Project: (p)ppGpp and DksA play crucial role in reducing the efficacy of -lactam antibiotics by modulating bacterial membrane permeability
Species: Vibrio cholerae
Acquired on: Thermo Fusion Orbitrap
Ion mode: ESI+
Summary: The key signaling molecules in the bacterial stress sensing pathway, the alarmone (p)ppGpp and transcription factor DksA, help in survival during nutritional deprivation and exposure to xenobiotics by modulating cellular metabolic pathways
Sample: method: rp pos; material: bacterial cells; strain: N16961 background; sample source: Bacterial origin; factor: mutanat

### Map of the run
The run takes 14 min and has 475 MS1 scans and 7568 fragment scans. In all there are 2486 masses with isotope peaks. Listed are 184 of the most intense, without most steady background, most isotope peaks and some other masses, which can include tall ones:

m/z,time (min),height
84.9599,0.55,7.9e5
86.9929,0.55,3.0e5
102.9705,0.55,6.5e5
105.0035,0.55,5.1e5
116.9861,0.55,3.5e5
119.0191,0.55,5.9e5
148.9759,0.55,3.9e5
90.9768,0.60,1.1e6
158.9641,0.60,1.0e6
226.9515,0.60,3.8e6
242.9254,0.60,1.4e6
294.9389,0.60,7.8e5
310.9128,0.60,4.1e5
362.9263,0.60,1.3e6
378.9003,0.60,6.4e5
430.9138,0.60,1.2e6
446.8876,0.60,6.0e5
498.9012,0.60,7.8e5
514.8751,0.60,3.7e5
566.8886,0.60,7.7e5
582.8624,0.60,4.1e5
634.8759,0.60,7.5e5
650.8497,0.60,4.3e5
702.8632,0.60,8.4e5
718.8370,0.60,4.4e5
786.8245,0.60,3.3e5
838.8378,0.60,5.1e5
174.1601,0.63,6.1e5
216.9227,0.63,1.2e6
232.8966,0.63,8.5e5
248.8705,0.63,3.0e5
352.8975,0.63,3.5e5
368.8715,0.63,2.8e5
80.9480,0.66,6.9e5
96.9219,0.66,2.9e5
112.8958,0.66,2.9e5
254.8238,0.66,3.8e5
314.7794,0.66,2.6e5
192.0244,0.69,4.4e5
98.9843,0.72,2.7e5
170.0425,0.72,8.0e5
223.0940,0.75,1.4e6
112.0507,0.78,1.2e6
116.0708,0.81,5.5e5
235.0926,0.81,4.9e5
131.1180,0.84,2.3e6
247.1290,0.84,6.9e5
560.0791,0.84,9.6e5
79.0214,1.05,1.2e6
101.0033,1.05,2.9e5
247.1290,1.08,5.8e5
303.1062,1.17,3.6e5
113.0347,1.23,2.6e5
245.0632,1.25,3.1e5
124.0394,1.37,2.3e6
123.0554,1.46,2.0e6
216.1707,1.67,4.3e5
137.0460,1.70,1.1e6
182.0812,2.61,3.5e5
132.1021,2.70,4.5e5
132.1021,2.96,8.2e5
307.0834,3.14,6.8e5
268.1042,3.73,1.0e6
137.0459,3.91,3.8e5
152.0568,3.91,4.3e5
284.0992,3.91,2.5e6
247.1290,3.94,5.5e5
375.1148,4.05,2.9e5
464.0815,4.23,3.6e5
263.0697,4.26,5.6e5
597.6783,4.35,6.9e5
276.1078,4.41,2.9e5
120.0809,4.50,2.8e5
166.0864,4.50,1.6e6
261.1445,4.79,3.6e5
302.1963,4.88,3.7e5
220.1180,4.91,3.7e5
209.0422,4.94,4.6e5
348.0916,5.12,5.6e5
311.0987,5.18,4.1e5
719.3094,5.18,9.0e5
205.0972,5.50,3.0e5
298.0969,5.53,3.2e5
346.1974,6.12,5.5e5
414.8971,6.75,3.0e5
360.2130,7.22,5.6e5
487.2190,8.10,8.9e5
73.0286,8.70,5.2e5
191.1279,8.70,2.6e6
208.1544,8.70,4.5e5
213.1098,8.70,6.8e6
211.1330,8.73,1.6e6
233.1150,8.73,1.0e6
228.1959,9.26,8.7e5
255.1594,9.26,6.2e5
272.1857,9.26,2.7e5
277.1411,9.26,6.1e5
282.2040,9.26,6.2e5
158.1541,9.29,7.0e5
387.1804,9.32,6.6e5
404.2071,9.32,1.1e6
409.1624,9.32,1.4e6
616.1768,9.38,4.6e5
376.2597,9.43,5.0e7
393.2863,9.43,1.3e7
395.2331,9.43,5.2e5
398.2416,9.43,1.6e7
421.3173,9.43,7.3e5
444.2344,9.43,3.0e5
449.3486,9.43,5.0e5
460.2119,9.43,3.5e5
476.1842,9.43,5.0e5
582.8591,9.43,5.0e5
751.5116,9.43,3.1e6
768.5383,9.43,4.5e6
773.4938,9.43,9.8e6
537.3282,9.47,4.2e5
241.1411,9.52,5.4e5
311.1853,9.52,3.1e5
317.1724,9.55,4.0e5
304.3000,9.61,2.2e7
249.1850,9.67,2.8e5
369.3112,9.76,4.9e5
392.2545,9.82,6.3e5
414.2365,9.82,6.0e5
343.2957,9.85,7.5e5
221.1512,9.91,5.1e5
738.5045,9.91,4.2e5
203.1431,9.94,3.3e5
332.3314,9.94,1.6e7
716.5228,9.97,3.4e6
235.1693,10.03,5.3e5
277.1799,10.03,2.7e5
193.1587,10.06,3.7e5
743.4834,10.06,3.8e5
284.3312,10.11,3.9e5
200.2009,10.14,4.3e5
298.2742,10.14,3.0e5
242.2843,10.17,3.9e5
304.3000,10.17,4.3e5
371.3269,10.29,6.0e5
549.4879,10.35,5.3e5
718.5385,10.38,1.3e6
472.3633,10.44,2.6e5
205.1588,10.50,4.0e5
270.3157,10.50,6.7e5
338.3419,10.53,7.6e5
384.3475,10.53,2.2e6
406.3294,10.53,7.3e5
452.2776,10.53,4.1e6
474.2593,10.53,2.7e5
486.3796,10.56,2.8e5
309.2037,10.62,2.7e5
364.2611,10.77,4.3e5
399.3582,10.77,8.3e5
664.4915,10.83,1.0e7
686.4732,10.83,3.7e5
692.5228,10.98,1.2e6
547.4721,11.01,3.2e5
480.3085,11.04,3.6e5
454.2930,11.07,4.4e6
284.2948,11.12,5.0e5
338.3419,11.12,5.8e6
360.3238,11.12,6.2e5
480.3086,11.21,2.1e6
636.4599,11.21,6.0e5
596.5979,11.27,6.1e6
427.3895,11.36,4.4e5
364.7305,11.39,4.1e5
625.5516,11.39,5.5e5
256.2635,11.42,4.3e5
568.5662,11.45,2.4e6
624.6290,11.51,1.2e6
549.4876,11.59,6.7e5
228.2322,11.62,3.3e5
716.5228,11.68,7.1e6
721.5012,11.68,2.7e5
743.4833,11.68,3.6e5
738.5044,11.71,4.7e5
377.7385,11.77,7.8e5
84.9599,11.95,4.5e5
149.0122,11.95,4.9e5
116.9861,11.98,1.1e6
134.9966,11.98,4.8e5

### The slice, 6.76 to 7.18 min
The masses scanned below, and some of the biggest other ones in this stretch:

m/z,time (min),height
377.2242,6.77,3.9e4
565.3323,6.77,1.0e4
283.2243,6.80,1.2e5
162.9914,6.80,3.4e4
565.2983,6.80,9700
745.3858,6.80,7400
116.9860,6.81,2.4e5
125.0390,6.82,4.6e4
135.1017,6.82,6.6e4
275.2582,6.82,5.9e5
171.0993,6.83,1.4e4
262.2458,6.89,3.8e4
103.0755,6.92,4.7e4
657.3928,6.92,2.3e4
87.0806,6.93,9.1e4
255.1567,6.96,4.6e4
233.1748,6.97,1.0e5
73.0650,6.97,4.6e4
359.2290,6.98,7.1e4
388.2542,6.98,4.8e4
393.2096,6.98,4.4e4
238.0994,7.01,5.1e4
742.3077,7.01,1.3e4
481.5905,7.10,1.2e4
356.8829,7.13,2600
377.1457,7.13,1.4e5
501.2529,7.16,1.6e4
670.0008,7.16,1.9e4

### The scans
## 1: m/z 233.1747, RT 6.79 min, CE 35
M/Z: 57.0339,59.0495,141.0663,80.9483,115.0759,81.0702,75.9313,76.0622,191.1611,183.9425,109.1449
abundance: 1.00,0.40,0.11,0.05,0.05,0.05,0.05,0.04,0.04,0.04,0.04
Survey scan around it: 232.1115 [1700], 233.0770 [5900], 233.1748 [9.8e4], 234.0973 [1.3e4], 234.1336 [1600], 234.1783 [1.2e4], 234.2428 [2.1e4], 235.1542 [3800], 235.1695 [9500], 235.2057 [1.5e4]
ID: Composition C12H25O4+; not identified further. (p = 0.98).
Peak assignments:
115.0759 = C6H11O2+
81.0702 = C6H9+
59.0495 = C3H7O+
57.0339 = C3H5O+
Structure candidates, most likely first:
C=CCOCC(C)OCC(C)OCC(C)O as [M+H]+: 0.05
Tetrapropylene glycol, CC(O)COC(C)COC(C)COC(C)CO as [M+H-H2O]+: 0.05
something else: 0.90

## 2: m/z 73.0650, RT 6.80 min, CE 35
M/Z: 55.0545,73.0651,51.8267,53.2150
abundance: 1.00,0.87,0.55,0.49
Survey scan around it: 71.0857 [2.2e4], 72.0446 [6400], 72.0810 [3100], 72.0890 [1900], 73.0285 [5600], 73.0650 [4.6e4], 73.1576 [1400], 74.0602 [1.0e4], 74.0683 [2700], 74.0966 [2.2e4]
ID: Composition C4H9O+; not identified further. This scan alone may not settle the call.

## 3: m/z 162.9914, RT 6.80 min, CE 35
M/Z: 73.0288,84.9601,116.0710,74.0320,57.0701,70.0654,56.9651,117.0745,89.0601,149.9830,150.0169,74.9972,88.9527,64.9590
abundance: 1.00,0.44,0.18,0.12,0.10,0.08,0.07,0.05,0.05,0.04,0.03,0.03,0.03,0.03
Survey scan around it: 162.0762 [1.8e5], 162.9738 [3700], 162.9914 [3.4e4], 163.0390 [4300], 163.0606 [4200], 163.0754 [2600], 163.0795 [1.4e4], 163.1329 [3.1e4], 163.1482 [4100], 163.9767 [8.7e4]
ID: No confident match or formula. The spectrum may be mixed.

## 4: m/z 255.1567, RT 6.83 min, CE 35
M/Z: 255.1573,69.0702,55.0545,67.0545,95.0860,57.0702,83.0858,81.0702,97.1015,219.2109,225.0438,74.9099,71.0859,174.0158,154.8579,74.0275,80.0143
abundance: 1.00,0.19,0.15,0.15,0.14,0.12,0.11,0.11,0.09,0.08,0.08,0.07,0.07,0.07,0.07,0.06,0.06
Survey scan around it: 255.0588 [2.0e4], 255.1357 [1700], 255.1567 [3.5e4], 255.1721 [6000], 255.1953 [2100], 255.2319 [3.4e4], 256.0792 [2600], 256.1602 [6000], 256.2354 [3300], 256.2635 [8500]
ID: Composition C12H24NaO4+; not identified further. This ion alone may not settle the call. (p = 0.96).
Peak assignments:
255.1573 = precursor
97.1015 = C7H13+
95.0860 = C7H11+
83.0858 = C6H11+
81.0702 = C6H9+
71.0859 = C5H11+
69.0702 = C5H9+
67.0545 = C5H7+
57.0702 = C4H9+
55.0545 = C4H7+

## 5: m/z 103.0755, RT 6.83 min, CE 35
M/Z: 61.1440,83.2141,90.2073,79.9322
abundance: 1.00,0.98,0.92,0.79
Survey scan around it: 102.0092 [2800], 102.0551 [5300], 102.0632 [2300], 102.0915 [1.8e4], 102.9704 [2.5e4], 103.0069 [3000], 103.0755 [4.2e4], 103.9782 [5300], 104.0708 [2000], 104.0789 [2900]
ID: Best ion formula, uncertain: C5H11O2+. This scan alone may not settle the call. Some main peaks are unassigned, so the spectrum may be mixed.

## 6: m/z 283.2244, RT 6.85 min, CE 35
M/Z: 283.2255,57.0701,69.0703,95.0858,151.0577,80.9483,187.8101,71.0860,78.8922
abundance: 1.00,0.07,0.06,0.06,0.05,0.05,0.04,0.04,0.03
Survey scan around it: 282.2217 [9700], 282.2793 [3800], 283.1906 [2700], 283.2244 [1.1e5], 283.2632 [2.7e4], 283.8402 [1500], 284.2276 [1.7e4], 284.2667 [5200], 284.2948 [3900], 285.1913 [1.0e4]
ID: Likely formula C15H32O3 ([M+Na]+, ion C15H32NaO3+). (p = 0.90). Class: Organooxygen compounds. This ion alone may not settle the call.
Peak assignments:
283.2255 = precursor
95.0858 = C7H11+
71.0860 = C5H11+
69.0703 = C5H9+
57.0701 = C4H9+

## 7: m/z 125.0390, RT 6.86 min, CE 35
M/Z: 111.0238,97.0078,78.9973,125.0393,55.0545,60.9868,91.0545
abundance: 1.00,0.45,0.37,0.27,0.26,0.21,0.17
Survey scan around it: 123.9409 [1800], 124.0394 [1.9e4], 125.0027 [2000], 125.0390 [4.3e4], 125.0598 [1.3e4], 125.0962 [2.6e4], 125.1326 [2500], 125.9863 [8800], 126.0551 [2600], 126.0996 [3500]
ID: Reads as aluminium adduct ion (AlC2H10O4+). (p = 0.86)

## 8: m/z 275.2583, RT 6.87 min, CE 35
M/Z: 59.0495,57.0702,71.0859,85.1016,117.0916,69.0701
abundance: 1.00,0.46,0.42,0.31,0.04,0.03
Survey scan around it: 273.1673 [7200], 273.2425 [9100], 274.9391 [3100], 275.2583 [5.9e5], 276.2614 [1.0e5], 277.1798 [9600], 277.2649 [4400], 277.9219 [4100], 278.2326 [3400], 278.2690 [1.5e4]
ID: Likely formula C16H34O3 ([M+H]+, ion C16H35O3+). (p = 0.99).
Peak assignments:
117.0916 = C6H13O2+
85.1016 = C6H13+
71.0859 = C5H11+
59.0495 = C3H7O+
57.0702 = C4H9+
Structure candidates for C16H34O3 [M+H]+, most likely first:
1-(1-decoxypropan-2-yloxy)propan-2-ol, CCCCCCCCCCOCC(C)OCC(C)O: 0.11
CC(C)CCCC(C)CCOCC(C)OCC(C)O (in silico): 0.08
something else: 0.81

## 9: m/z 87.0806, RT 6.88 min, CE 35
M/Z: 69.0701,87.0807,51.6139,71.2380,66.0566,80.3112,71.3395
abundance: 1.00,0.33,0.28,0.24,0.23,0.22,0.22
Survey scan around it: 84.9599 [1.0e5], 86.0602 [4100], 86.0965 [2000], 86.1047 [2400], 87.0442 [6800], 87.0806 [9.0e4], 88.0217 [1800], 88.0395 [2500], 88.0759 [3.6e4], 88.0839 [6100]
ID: Composition C5H11O+; not identified further. This scan alone may not settle the call.

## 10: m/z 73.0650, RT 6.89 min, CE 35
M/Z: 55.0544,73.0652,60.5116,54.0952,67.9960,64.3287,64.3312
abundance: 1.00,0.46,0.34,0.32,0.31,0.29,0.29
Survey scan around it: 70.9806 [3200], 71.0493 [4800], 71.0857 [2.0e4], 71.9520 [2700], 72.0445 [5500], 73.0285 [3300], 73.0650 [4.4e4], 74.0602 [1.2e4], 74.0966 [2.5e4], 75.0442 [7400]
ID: Composition C4H9O+; not identified further.

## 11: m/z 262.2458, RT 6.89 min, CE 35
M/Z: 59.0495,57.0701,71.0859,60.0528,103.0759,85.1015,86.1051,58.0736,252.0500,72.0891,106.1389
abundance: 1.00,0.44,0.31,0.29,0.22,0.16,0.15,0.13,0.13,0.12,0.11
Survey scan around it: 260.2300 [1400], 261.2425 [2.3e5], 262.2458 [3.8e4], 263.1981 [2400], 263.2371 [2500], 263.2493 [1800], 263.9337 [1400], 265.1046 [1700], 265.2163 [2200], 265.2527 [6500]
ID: Likely formula C15H32O3 ([M+H]+, ion C15H33O3+). (p = 0.90) Class: Organooxygen compounds. The selected precursor is its M+1 isotope peak.

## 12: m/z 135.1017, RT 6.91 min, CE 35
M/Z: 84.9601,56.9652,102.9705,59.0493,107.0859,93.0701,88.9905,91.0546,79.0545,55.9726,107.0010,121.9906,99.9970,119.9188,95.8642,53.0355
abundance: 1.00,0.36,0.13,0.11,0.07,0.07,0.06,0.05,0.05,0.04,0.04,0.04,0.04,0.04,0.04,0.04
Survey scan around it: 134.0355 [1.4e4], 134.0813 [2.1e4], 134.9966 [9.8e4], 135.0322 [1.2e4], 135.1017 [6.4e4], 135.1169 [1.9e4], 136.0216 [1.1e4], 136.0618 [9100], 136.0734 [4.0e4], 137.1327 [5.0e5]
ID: Best ion formula, uncertain: C6H15O3+. Some main peaks are unassigned, so the spectrum may be mixed. The spectrum may be mixed.

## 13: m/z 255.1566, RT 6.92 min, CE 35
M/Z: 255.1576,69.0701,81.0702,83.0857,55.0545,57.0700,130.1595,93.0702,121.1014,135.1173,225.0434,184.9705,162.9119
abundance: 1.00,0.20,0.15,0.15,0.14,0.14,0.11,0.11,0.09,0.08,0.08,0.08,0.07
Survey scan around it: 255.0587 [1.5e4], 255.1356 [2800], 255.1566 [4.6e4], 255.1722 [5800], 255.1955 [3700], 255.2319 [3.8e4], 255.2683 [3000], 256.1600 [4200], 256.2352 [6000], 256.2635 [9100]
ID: Composition C12H24NaO4+; not identified further. This ion alone may not settle the call. (p = 0.96).
Peak assignments:
255.1576 = precursor
135.1173 = C10H15+
121.1014 = C9H13+
93.0702 = C7H9+
83.0857 = C6H11+
81.0702 = C6H9+
69.0701 = C5H9+
57.0700 = C4H9+
55.0545 = C4H7+

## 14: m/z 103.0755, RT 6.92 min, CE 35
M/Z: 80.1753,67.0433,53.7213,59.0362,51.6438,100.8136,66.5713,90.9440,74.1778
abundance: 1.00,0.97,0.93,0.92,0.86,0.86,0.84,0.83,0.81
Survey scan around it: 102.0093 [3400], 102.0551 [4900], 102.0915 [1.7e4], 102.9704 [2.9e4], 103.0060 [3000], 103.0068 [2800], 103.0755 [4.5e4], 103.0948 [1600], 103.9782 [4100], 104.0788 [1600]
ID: Likely formula C5H10O2 ([M+H]+, ion C5H11O2+). Some main peaks are unassigned, so the spectrum may be mixed.

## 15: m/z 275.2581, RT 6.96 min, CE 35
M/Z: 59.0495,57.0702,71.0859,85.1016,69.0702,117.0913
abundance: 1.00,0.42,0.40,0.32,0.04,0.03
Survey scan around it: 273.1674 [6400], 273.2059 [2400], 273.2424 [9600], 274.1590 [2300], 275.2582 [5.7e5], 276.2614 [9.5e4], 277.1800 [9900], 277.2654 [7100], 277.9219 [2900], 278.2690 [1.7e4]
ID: Likely formula C16H34O3 ([M+H]+, ion C16H35O3+). (p = 0.99).
Peak assignments:
85.1016 = C6H13+
71.0859 = C5H11+
59.0495 = C3H7O+
57.0702 = C4H9+
Structure candidates for C16H34O3 [M+H]+, most likely first:
1-(1-decoxypropan-2-yloxy)propan-2-ol, CCCCCCCCCCOCC(C)OCC(C)O: 0.11
CC(C)CCCC(C)CCOCC(C)OCC(C)O (in silico): 0.08
something else: 0.81

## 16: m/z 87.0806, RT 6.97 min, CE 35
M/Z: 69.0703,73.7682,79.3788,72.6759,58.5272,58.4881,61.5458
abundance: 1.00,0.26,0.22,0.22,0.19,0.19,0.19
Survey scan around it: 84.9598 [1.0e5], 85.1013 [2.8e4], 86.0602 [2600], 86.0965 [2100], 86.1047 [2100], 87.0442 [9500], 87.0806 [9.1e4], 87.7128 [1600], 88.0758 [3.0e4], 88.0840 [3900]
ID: Composition C5H11O+; not identified further. This scan alone may not settle the call. Some main peaks are unassigned, so the spectrum may be mixed.

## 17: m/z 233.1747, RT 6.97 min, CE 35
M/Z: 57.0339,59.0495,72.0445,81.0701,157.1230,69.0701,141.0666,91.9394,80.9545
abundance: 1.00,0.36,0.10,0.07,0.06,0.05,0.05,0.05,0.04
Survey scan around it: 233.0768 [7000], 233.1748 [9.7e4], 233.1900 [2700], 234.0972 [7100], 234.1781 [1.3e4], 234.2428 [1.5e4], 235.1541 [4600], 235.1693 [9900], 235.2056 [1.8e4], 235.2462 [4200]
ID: Composition C12H25O4+; not identified further. (p = 0.98).
Peak assignments:
157.1230 = C9H17O2+
81.0701 = C6H9+
69.0701 = C5H9+
59.0495 = C3H7O+
57.0339 = C3H5O+
Structure candidates, most likely first:
C=CCOCC(C)OCC(C)OCC(C)O as [M+H]+: 0.05
Tetrapropylene glycol, CC(O)COC(C)COC(C)COC(C)CO as [M+H-H2O]+: 0.05
something else: 0.90

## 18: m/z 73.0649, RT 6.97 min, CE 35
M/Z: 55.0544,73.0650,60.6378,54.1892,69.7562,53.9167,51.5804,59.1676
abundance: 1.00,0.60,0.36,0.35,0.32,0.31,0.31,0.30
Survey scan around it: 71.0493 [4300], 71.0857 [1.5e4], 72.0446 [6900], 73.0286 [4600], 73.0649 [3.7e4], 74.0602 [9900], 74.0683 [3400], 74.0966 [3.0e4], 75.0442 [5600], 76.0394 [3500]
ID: Likely formula C4H8O ([M+H]+, ion C4H9O+). Some main peaks are unassigned, so the spectrum may be mixed.

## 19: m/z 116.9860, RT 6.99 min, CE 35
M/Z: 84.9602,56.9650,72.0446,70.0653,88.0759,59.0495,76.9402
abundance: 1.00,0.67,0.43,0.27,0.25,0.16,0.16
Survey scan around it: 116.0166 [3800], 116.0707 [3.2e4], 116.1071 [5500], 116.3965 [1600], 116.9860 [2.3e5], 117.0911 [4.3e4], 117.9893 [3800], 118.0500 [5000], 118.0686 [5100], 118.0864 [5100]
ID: Likely inorganic or metal-containing ion. This scan alone may not settle the call. (p = 0.78)

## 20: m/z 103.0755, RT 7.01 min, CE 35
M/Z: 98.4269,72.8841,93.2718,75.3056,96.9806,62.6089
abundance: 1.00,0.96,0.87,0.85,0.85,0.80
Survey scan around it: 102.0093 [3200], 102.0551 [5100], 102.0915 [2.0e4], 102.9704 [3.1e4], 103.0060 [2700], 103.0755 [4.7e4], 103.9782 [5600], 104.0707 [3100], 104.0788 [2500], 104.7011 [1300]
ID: Best ion formula, uncertain: C5H11O2+. This scan alone may not settle the call. Some main peaks are unassigned, so the spectrum may be mixed.

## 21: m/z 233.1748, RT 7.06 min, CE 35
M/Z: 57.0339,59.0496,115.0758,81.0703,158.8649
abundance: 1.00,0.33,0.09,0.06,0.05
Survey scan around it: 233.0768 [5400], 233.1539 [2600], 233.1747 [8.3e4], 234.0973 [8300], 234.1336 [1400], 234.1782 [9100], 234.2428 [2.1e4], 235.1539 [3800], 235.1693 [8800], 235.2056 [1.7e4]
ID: Likely formula C12H24O4 ([M+H]+, ion C12H25O4+). (p = 0.92).
Peak assignments:
115.0758 = C6H11O2+
81.0703 = C6H9+
59.0496 = C3H7O+
57.0339 = C3H5O+

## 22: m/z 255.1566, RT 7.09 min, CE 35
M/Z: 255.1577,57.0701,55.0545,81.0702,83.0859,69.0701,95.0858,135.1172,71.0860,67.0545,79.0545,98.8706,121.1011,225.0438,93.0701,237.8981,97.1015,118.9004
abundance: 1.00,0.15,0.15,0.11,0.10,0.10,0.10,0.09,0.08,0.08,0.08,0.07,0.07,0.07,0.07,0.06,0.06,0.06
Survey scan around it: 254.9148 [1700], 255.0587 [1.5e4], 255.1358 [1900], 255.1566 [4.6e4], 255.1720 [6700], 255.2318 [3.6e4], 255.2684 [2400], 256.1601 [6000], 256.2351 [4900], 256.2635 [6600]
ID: Composition C12H24NaO4+; not identified further. This ion alone may not settle the call. (p = 0.96).
Peak assignments:
255.1577 = precursor
135.1172 = C10H15+
121.1011 = C9H13+
97.1015 = C7H13+
95.0858 = C7H11+
93.0701 = C7H9+
83.0859 = C6H11+
81.0702 = C6H9+
79.0545 = C6H7+
71.0860 = C5H11+
69.0701 = C5H9+
67.0545 = C5H7+
57.0701 = C4H9+
55.0545 = C4H7+

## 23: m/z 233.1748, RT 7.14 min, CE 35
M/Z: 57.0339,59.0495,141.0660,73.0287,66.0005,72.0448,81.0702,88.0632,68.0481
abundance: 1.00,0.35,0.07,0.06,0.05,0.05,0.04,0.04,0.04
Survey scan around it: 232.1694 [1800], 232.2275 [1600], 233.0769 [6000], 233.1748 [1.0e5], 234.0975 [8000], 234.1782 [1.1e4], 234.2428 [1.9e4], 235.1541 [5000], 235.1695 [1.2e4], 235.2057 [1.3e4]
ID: Composition C12H25O4+; not identified further. (p = 0.98).
Peak assignments:
81.0702 = C6H9+
73.0287 = C3H5O2+
59.0495 = C3H7O+
57.0339 = C3H5O+
Structure candidates, most likely first:
C=CCOCC(C)OCC(C)OCC(C)O as [M+H]+: 0.05
Tetrapropylene glycol, CC(O)COC(C)COC(C)COC(C)CO as [M+H-H2O]+: 0.05
something else: 0.90

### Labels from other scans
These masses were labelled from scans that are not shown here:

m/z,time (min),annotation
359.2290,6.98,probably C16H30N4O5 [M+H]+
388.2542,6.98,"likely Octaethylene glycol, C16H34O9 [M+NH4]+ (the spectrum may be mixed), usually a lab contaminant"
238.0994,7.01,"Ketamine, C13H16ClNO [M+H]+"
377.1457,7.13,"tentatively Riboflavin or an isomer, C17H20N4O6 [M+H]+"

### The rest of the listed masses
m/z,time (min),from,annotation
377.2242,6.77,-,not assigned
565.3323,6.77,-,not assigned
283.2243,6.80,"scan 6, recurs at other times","probably C15H32O3 [M+Na]+ (perhaps background, or a peak's tail)"
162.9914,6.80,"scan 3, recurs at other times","not assigned (perhaps background, or a peak's tail)"
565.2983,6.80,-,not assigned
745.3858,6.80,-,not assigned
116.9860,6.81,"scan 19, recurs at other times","probably an inorganic or metal-containing ion (perhaps background, or a peak's tail)"
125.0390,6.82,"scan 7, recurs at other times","probably an aluminium adduct ion (perhaps background, or a peak's tail)"
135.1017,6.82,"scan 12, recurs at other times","tentatively C6H15O3+ (the spectrum may be mixed) (perhaps background, or a peak's tail)"
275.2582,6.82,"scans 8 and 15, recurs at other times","probably C16H34O3 [M+H]+ (perhaps background, or a peak's tail)"
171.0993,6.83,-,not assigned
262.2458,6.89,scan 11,perhaps an isotope peak of C15H33O3+
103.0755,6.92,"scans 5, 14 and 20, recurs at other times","probably C5H10O2 [M+H]+ (the spectrum may be mixed) (perhaps background, or a peak's tail)"
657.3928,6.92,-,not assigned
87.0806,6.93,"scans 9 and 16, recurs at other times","probably C5H11O+ (perhaps background, or a peak's tail)"
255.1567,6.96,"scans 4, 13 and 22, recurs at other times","probably C12H24NaO4+ (perhaps background, or a peak's tail)"
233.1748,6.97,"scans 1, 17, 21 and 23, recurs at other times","probably C12H24O4 [M+H]+ (perhaps background, or a peak's tail)"
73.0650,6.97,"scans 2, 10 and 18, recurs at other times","probably C4H8O [M+H]+ (the spectrum may be mixed) (perhaps background, or a peak's tail)"
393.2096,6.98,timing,"probably [M+Na]+ of the molecule that gives 388.2542 (likely Octaethylene glycol), usually a lab contaminant"
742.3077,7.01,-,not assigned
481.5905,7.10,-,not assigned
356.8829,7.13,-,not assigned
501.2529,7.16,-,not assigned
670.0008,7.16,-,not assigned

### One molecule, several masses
- At 6.98 min, 2 masses probably come from one molecule, likely Octaethylene glycol (C16H34O9), usually a lab contaminant: 388.2542 [M+NH4]+ and 393.2096 [M+Na]+.